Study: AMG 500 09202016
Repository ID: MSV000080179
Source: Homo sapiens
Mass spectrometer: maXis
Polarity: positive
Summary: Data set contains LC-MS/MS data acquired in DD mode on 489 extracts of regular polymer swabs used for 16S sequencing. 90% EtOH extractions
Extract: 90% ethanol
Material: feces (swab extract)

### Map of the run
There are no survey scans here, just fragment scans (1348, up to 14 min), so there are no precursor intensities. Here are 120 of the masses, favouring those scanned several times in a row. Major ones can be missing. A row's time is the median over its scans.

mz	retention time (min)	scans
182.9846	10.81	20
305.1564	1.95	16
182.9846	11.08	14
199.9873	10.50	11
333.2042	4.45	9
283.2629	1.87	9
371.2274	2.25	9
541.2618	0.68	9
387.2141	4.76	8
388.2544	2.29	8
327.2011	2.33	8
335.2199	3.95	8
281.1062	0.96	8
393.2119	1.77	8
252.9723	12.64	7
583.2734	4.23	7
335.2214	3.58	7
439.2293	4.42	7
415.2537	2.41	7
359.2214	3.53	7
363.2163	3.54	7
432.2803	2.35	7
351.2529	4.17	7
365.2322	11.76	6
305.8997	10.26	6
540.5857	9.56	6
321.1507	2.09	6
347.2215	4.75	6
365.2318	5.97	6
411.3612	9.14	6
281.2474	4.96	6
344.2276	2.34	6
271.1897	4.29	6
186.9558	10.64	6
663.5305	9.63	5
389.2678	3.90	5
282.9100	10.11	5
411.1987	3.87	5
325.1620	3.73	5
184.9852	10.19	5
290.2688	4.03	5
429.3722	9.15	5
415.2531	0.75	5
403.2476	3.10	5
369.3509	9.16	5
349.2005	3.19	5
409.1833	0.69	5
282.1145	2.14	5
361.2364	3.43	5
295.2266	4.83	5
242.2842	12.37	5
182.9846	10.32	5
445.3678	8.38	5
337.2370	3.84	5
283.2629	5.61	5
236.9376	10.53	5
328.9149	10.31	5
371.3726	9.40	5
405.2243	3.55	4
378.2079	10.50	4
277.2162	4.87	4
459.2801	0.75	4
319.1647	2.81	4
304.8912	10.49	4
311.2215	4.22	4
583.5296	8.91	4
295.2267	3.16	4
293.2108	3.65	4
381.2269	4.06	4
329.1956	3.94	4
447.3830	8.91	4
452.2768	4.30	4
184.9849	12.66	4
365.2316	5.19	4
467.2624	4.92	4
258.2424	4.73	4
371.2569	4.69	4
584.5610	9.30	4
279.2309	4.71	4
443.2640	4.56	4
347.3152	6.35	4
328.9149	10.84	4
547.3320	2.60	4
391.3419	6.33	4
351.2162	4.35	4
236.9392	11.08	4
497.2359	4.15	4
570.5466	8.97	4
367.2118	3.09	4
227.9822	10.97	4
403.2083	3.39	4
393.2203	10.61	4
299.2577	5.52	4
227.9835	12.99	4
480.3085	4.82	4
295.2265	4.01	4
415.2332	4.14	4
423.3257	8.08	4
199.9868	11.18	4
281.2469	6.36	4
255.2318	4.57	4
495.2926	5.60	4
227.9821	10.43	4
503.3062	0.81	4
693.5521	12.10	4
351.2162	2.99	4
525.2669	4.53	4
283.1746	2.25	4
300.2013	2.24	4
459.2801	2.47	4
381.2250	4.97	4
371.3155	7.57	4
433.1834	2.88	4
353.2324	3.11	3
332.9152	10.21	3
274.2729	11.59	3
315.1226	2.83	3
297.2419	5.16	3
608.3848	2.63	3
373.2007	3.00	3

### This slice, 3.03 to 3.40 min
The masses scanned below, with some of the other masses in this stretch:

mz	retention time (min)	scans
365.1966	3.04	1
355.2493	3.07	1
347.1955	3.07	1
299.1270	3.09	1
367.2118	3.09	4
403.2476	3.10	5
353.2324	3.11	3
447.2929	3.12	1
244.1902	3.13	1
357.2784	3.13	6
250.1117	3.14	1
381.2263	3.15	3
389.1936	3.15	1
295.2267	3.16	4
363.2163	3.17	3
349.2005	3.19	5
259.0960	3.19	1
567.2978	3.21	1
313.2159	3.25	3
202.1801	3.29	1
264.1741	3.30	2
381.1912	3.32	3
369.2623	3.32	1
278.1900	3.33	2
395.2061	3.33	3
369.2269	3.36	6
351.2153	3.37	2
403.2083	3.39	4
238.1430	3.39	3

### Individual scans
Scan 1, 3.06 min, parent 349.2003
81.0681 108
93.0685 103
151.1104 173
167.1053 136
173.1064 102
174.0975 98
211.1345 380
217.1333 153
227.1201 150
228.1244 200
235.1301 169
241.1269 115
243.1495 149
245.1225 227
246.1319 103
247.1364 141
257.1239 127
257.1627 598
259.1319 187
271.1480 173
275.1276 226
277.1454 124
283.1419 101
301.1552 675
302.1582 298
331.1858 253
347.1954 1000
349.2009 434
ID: Composition C20H29O5+; not identified further. This scan alone may not settle the call. Some main peaks are unassigned, so the spectrum may be mixed.

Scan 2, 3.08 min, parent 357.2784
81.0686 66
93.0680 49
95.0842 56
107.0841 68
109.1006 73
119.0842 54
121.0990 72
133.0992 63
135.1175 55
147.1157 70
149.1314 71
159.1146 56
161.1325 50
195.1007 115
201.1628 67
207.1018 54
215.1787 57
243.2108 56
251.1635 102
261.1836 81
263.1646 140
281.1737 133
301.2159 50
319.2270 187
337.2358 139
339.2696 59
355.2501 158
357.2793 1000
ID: Mass differences fit C4H8 to 301.2159. By mass alone: 149.1314 C11H17+, 147.1157 C11H15+, 119.0842 C9H11+, 109.1006 C8H13+, 107.0841 C8H11+, 95.0842 C7H11+, 81.0686 C6H9+.

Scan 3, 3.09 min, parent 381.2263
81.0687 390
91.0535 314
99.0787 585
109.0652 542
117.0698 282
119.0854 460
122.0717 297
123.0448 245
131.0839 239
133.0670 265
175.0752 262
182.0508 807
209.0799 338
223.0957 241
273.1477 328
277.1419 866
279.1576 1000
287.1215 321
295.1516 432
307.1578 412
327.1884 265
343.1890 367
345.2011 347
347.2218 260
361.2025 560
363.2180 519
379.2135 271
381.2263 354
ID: Likely formula C21H32O6 ([M+H]+, ion C21H33O6+).

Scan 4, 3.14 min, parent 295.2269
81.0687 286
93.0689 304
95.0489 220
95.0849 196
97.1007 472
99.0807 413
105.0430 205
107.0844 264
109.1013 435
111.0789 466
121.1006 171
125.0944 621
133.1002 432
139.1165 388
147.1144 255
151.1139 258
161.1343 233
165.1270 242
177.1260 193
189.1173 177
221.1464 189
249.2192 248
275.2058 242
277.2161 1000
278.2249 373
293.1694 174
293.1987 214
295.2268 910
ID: Composition C18H31O3+; not identified further.
Annotated peaks:
  81.0687: C6H9+
  93.0689: C7H9+
  95.0489: C6H7O+
  95.0849: C7H11+
  97.1007: C7H13+ (loss of C11H18O3)
  99.0807: C6H11O+ (loss of C12H20O2)
  107.0844: C8H11+ (loss of C10H20O3)
  109.1013: C8H13+ (loss of C10H18O3)
  111.0789: C7H11O+ (loss of C11H20O2)
  121.1006: C9H13+ (loss of C9H18O3)
  125.0944: C8H13O+ (loss of C10H18O2)
  133.1002: C10H13+ (loss of C8H18O3)
  165.1270: C11H17O+ (loss of C7H14O2)
  177.1260: C12H17O+ (loss of C6H14O2)
  249.2192: C17H29O+ (loss of CH2O2)
  277.2161: C18H29O2+ (loss of H2O)
  295.2268: C18H31O3+ (precursor)

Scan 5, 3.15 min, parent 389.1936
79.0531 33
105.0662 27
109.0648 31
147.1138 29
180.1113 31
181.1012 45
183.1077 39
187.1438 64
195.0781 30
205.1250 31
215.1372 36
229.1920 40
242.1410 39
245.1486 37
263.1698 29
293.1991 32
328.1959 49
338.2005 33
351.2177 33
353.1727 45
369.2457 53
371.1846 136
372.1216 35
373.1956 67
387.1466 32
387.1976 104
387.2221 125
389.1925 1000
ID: By mass alone: 109.0648 C7H9O+, 79.0531 C6H7+.

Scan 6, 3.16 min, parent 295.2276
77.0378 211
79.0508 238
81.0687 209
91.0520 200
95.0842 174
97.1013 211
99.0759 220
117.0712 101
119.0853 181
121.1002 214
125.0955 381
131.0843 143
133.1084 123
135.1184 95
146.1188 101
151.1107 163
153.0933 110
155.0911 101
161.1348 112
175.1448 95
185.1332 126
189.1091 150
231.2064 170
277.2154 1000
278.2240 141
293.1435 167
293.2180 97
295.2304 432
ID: Composition C18H31O3+; not identified further.
Annotated peaks:
  77.0378: C6H5+
  81.0687: C6H9+
  95.0842: C7H11+
  97.1013: C7H13+ (loss of C11H18O3)
  119.0853: C9H11+ (loss of C9H20O3)
  121.1002: C9H13+ (loss of C9H18O3)
  125.0955: C8H13O+ (loss of C10H18O2)
  131.0843: C10H11+
  151.1107: C10H15O+ (loss of C8H16O2)
  277.2154: C18H29O2+ (loss of H2O)
  278.2240: C18H30O2+•

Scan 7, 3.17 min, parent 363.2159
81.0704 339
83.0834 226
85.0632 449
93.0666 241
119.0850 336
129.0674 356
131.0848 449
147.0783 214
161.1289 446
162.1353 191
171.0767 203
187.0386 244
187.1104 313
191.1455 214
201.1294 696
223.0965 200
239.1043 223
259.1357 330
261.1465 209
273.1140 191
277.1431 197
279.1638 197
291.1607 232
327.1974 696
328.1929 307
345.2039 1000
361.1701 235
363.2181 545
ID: Mass differences fit H2O to 345.2039. By mass alone: 131.0848 C10H11+, 119.0850 C9H11+, 81.0704 C6H9+.

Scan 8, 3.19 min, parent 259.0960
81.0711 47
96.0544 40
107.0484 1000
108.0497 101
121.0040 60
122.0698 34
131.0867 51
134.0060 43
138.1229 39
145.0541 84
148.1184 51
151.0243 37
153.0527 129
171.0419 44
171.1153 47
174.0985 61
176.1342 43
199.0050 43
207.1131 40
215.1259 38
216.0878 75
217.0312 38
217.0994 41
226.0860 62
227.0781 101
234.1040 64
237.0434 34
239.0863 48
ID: Likely formula C15H14O4 ([M+H]+, ion C15H15O4+).
Possible structures for C15H14O4 [M+H]+ (probability):
  19% Davidigenin, O=C(CCc1ccc(O)cc1)c1ccc(O)cc1O
  81% not listed
Annotated peaks:
  107.0484: C7H7O+ (loss of C8H8O3)
  153.0527: C8H9O3+ (loss of C7H6O)
  171.0419: C11H7O2+ (loss of C4H8O2)
  171.1153: C13H15+ (loss of C2O4)

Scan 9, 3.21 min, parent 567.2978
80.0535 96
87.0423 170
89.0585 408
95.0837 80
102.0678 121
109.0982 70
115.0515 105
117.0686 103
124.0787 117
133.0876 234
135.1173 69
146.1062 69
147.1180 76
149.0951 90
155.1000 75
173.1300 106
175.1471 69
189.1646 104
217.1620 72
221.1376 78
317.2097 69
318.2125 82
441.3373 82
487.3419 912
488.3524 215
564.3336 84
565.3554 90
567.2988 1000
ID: By mass alone: 117.0686 C9H9+, 89.0585 C4H9O2+.

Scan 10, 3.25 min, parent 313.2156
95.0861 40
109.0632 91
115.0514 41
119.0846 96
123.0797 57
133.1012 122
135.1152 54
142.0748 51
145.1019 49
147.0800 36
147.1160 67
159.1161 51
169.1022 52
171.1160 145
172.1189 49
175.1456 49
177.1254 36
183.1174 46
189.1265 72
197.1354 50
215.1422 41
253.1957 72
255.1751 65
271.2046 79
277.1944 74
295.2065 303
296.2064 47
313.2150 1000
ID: Composition C21H29O2+; not identified further.
Annotated peaks:
  109.0632: C7H9O+
  119.0846: C9H11+ (loss of C12H18O2)
  123.0797: C8H11O+ (loss of C13H18O)
  133.1012: C10H13+ (loss of C11H16O2)
  135.1152: C10H15+ (loss of C11H14O2)
  147.0800: C10H11O+ (loss of C11H18O)
  147.1160: C11H15+ (loss of C10H14O2)
  159.1161: C12H15+ (loss of C9H14O2)
  171.1160: C13H15+ (loss of C8H14O2)
  177.1254: C12H17O+ (loss of C9H12O)
  189.1265: C13H17O+ (loss of C8H12O)
  215.1422: C15H19O+ (loss of C6H10O)
  271.2046: C19H27O+ (loss of C2H2O)
  277.1944: C21H25+ (loss of 2 H2O)
  313.2150: C21H29O2+ (precursor)

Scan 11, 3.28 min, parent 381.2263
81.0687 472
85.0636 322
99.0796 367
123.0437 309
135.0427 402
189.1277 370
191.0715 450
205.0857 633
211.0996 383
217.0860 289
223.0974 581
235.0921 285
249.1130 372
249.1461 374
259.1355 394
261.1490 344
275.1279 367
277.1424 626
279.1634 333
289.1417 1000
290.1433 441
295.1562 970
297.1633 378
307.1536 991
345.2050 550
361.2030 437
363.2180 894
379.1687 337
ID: Likely formula C21H32O6 ([M+H]+, ion C21H33O6+).

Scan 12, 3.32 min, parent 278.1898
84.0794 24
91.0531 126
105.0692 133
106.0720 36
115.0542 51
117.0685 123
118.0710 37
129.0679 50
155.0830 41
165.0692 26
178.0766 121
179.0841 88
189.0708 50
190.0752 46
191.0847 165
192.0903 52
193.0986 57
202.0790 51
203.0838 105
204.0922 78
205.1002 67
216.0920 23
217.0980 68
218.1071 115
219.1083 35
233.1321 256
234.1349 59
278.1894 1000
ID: Composition C20H24N+; not identified further. Likely class: Dibenzocycloheptenes.
Annotated peaks:
  84.0794: C5H10N+ (loss of C15H14)
  91.0531: C7H7+ (loss of C13H17N)
  105.0692: C8H9+ (loss of C12H15N)
  115.0542: C9H7+ (loss of C11H17N)
  117.0685: C9H9+ (loss of C11H15N)
  165.0692: C13H9+ (loss of C7H15N)
  178.0766: C14H10+•
  179.0841: C14H11+ (loss of C6H13N)
  190.0752: C15H10+•
  191.0847: C15H11+ (loss of C5H13N)
  204.0922: C16H12+•
  205.1002: C16H13+ (loss of C4H11N)
  218.1071: C17H14+•
  233.1321: C18H17+ (loss of C2H7N)
  278.1894: C20H24N+ (precursor)

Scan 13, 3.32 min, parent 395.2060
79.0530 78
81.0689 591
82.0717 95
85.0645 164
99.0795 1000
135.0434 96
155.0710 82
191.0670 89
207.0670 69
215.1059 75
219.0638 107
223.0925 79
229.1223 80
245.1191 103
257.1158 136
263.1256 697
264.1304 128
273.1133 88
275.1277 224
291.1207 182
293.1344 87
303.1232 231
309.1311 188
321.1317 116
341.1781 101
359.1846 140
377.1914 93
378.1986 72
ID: Likely formula C21H30O7 ([M+H]+, ion C21H31O7+).
Possible structures for C21H30O7 [M+H]+ (probability):
  9% CC(C)=CCC1(O)C(=O)C(C(=O)CC(C)C)=C(O)C1(O)C(=O)C=CC(C)(C)O
  6% CCC(C)C(=O)C1=C(O)C(O)(C(=O)C=CC(C)(C)O)C(O)(CC=C(C)C)C1=O
  85% not listed
Annotated peaks:
  79.0530: C6H7+
  81.0689: C6H9+
  85.0645: C5H9O+
  99.0795: C6H11O+
  135.0434: C8H7O2+
  215.1059: C14H15O2+ (loss of C7H16O5)
  219.0638: C12H11O4+ (loss of C9H20O3)
  229.1223: C15H17O2+ (loss of C6H14O5)
  263.1256: C15H19O4+ (loss of C6H12O3)
  275.1277: C16H19O4+ (loss of C5H12O3)
  291.1207: C16H19O5+ (loss of C5H12O2)
  309.1311: C16H21O6+ (loss of C5H10O)
  321.1317: C17H21O6+ (loss of C4H10O)
  359.1846: C21H27O5+ (loss of 2 H2O)
  377.1914: C21H29O6+ (loss of H2O)

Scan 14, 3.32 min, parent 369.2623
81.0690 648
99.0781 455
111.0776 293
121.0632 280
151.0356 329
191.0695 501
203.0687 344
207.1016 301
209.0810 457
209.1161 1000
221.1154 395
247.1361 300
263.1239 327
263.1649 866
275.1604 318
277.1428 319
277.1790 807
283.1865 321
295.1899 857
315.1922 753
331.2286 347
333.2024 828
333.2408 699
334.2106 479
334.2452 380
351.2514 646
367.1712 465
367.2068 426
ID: Mass differences fit H2O to 351.2514, 2 H2O to 333.2408. By mass alone: 81.0690 C6H9+.

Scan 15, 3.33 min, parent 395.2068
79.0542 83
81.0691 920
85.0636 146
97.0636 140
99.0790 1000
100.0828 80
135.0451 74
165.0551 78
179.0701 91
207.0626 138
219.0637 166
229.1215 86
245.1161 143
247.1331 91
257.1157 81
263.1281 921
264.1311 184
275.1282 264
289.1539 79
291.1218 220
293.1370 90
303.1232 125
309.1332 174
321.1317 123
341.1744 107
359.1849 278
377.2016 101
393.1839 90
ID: Likely formula C21H30O7 ([M+H]+, ion C21H31O7+).
Possible structures for C21H30O7 [M+H]+ (probability):
  9% CC(C)=CCC1(O)C(=O)C(C(=O)CC(C)C)=C(O)C1(O)C(=O)C=CC(C)(C)O
  6% CCC(C)C(=O)C1=C(O)C(O)(C(=O)C=CC(C)(C)O)C(O)(CC=C(C)C)C1=O
  85% not listed
Annotated peaks:
  79.0542: C6H7+
  81.0691: C6H9+
  85.0636: C5H9O+
  97.0636: C6H9O+
  99.0790: C6H11O+
  179.0701: C10H11O3+
  207.0626: C11H11O4+ (loss of C10H20O3)
  219.0637: C12H11O4+ (loss of C9H20O3)
  229.1215: C15H17O2+ (loss of C6H14O5)
  245.1161: C15H17O3+ (loss of C6H14O4)
  291.1218: C16H19O5+ (loss of C5H12O2)
  293.1370: C16H21O5+ (loss of C5H10O2)
  309.1332: C16H21O6+ (loss of C5H10O)
  321.1317: C17H21O6+ (loss of C4H10O)
  341.1744: C21H25O4+ (loss of 3 H2O)
  359.1849: C21H27O5+ (loss of 2 H2O)

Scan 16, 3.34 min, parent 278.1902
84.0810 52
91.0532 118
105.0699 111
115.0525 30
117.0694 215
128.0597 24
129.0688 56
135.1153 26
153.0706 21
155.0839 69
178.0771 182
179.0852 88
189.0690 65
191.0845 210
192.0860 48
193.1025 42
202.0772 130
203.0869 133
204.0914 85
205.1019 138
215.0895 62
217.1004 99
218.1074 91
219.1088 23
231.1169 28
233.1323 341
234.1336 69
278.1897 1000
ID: Composition C20H24N+; not identified further. Likely class: Dibenzocycloheptenes.
Annotated peaks:
  84.0810: C5H10N+ (loss of C15H14)
  91.0532: C7H7+ (loss of C13H17N)
  105.0699: C8H9+ (loss of C12H15N)
  115.0525: C9H7+ (loss of C11H17N)
  117.0694: C9H9+ (loss of C11H15N)
  129.0688: C10H9+ (loss of C10H15N)
  135.1153: C10H15+ (loss of C10H9N)
  155.0839: C12H11+ (loss of C8H13N)
  178.0771: C14H10+•
  179.0852: C14H11+ (loss of C6H13N)
  191.0845: C15H11+ (loss of C5H13N)
  204.0914: C16H12+•
  218.1074: C17H14+•
  233.1323: C18H17+ (loss of C2H7N)
  278.1897: C20H24N+ (precursor)

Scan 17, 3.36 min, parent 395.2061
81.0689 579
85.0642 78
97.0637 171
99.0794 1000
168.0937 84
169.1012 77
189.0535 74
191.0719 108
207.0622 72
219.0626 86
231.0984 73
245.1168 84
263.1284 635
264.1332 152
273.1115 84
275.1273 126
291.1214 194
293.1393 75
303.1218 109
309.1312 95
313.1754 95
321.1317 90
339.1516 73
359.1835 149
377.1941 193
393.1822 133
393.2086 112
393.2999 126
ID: Likely formula C21H30O7 ([M+H]+, ion C21H31O7+).
Possible structures for C21H30O7 [M+H]+ (probability):
  9% CC(C)=CCC1(O)C(=O)C(C(=O)CC(C)C)=C(O)C1(O)C(=O)C=CC(C)(C)O
  6% CCC(C)C(=O)C1=C(O)C(O)(C(=O)C=CC(C)(C)O)C(O)(CC=C(C)C)C1=O
  85% not listed
Annotated peaks:
  81.0689: C6H9+
  85.0642: C5H9O+
  97.0637: C6H9O+
  99.0794: C6H11O+
  189.0535: C11H9O3+
  219.0626: C12H11O4+ (loss of C9H20O3)
  245.1168: C15H17O3+ (loss of C6H14O4)
  275.1273: C16H19O4+ (loss of C5H12O3)
  291.1214: C16H19O5+ (loss of C5H12O2)
  309.1312: C16H21O6+ (loss of C5H10O)
  321.1317: C17H21O6+ (loss of C4H10O)
  359.1835: C21H27O5+ (loss of 2 H2O)
  377.1941: C21H29O6+ (loss of H2O)

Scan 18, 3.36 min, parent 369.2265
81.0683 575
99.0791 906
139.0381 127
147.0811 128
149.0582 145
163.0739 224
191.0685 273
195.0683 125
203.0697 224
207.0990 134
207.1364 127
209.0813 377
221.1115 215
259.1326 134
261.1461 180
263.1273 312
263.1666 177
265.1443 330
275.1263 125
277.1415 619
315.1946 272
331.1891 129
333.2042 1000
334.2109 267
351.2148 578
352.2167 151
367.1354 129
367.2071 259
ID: Likely formula C20H32O6 ([M+H]+, ion C20H33O6+).
Annotated peaks:
  81.0683: C6H9+
  99.0791: C6H11O+
  139.0381: C7H7O3+
  149.0582: C9H9O2+
  163.0739: C10H11O2+
  191.0685: C11H11O3+
  203.0697: C12H11O3+
  207.0990: C12H15O3+ (loss of C8H18O3)
  207.1364: C13H19O2+ (loss of C7H14O4)
  315.1946: C20H27O3+ (loss of 3 H2O)
  333.2042: C20H29O4+ (loss of 2 H2O)
  334.2109: C20H30O4+•
  351.2148: C20H31O5+ (loss of H2O)

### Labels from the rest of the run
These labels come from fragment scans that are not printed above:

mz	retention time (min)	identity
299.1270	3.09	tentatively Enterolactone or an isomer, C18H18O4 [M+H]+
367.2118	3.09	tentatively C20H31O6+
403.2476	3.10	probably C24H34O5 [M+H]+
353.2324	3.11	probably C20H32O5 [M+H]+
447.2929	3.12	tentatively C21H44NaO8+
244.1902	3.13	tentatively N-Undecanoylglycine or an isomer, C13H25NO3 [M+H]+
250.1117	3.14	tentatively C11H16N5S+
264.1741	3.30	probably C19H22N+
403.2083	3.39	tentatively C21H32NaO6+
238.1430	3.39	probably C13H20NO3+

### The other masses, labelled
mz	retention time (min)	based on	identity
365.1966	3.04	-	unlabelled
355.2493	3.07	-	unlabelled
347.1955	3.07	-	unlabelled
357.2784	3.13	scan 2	unlabelled
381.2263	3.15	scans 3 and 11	probably C21H32O6 [M+H]+
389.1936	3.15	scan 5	unlabelled
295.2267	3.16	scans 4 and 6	C18H31O3+
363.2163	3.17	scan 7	unlabelled
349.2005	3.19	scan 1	probably C20H29O5+ (the spectrum may be mixed)
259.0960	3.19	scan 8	probably C15H14O4 [M+H]+
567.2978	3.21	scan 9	unlabelled
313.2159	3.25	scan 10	C21H29O2+
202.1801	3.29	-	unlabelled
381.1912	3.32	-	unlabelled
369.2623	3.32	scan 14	unlabelled
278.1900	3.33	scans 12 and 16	C20H24N+
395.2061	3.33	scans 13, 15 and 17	probably C21H30O7 [M+H]+
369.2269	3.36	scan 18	probably C20H32O6 [M+H]+
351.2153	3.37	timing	probably [M+H-H2O]+ of the molecule that gives 369.2269 (C20H32O6)

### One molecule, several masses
- At 3.36 min, 2 masses probably come from one molecule, C20H32O6: 369.2269 [M+H]+ and 351.2153 [M+H-H2O]+.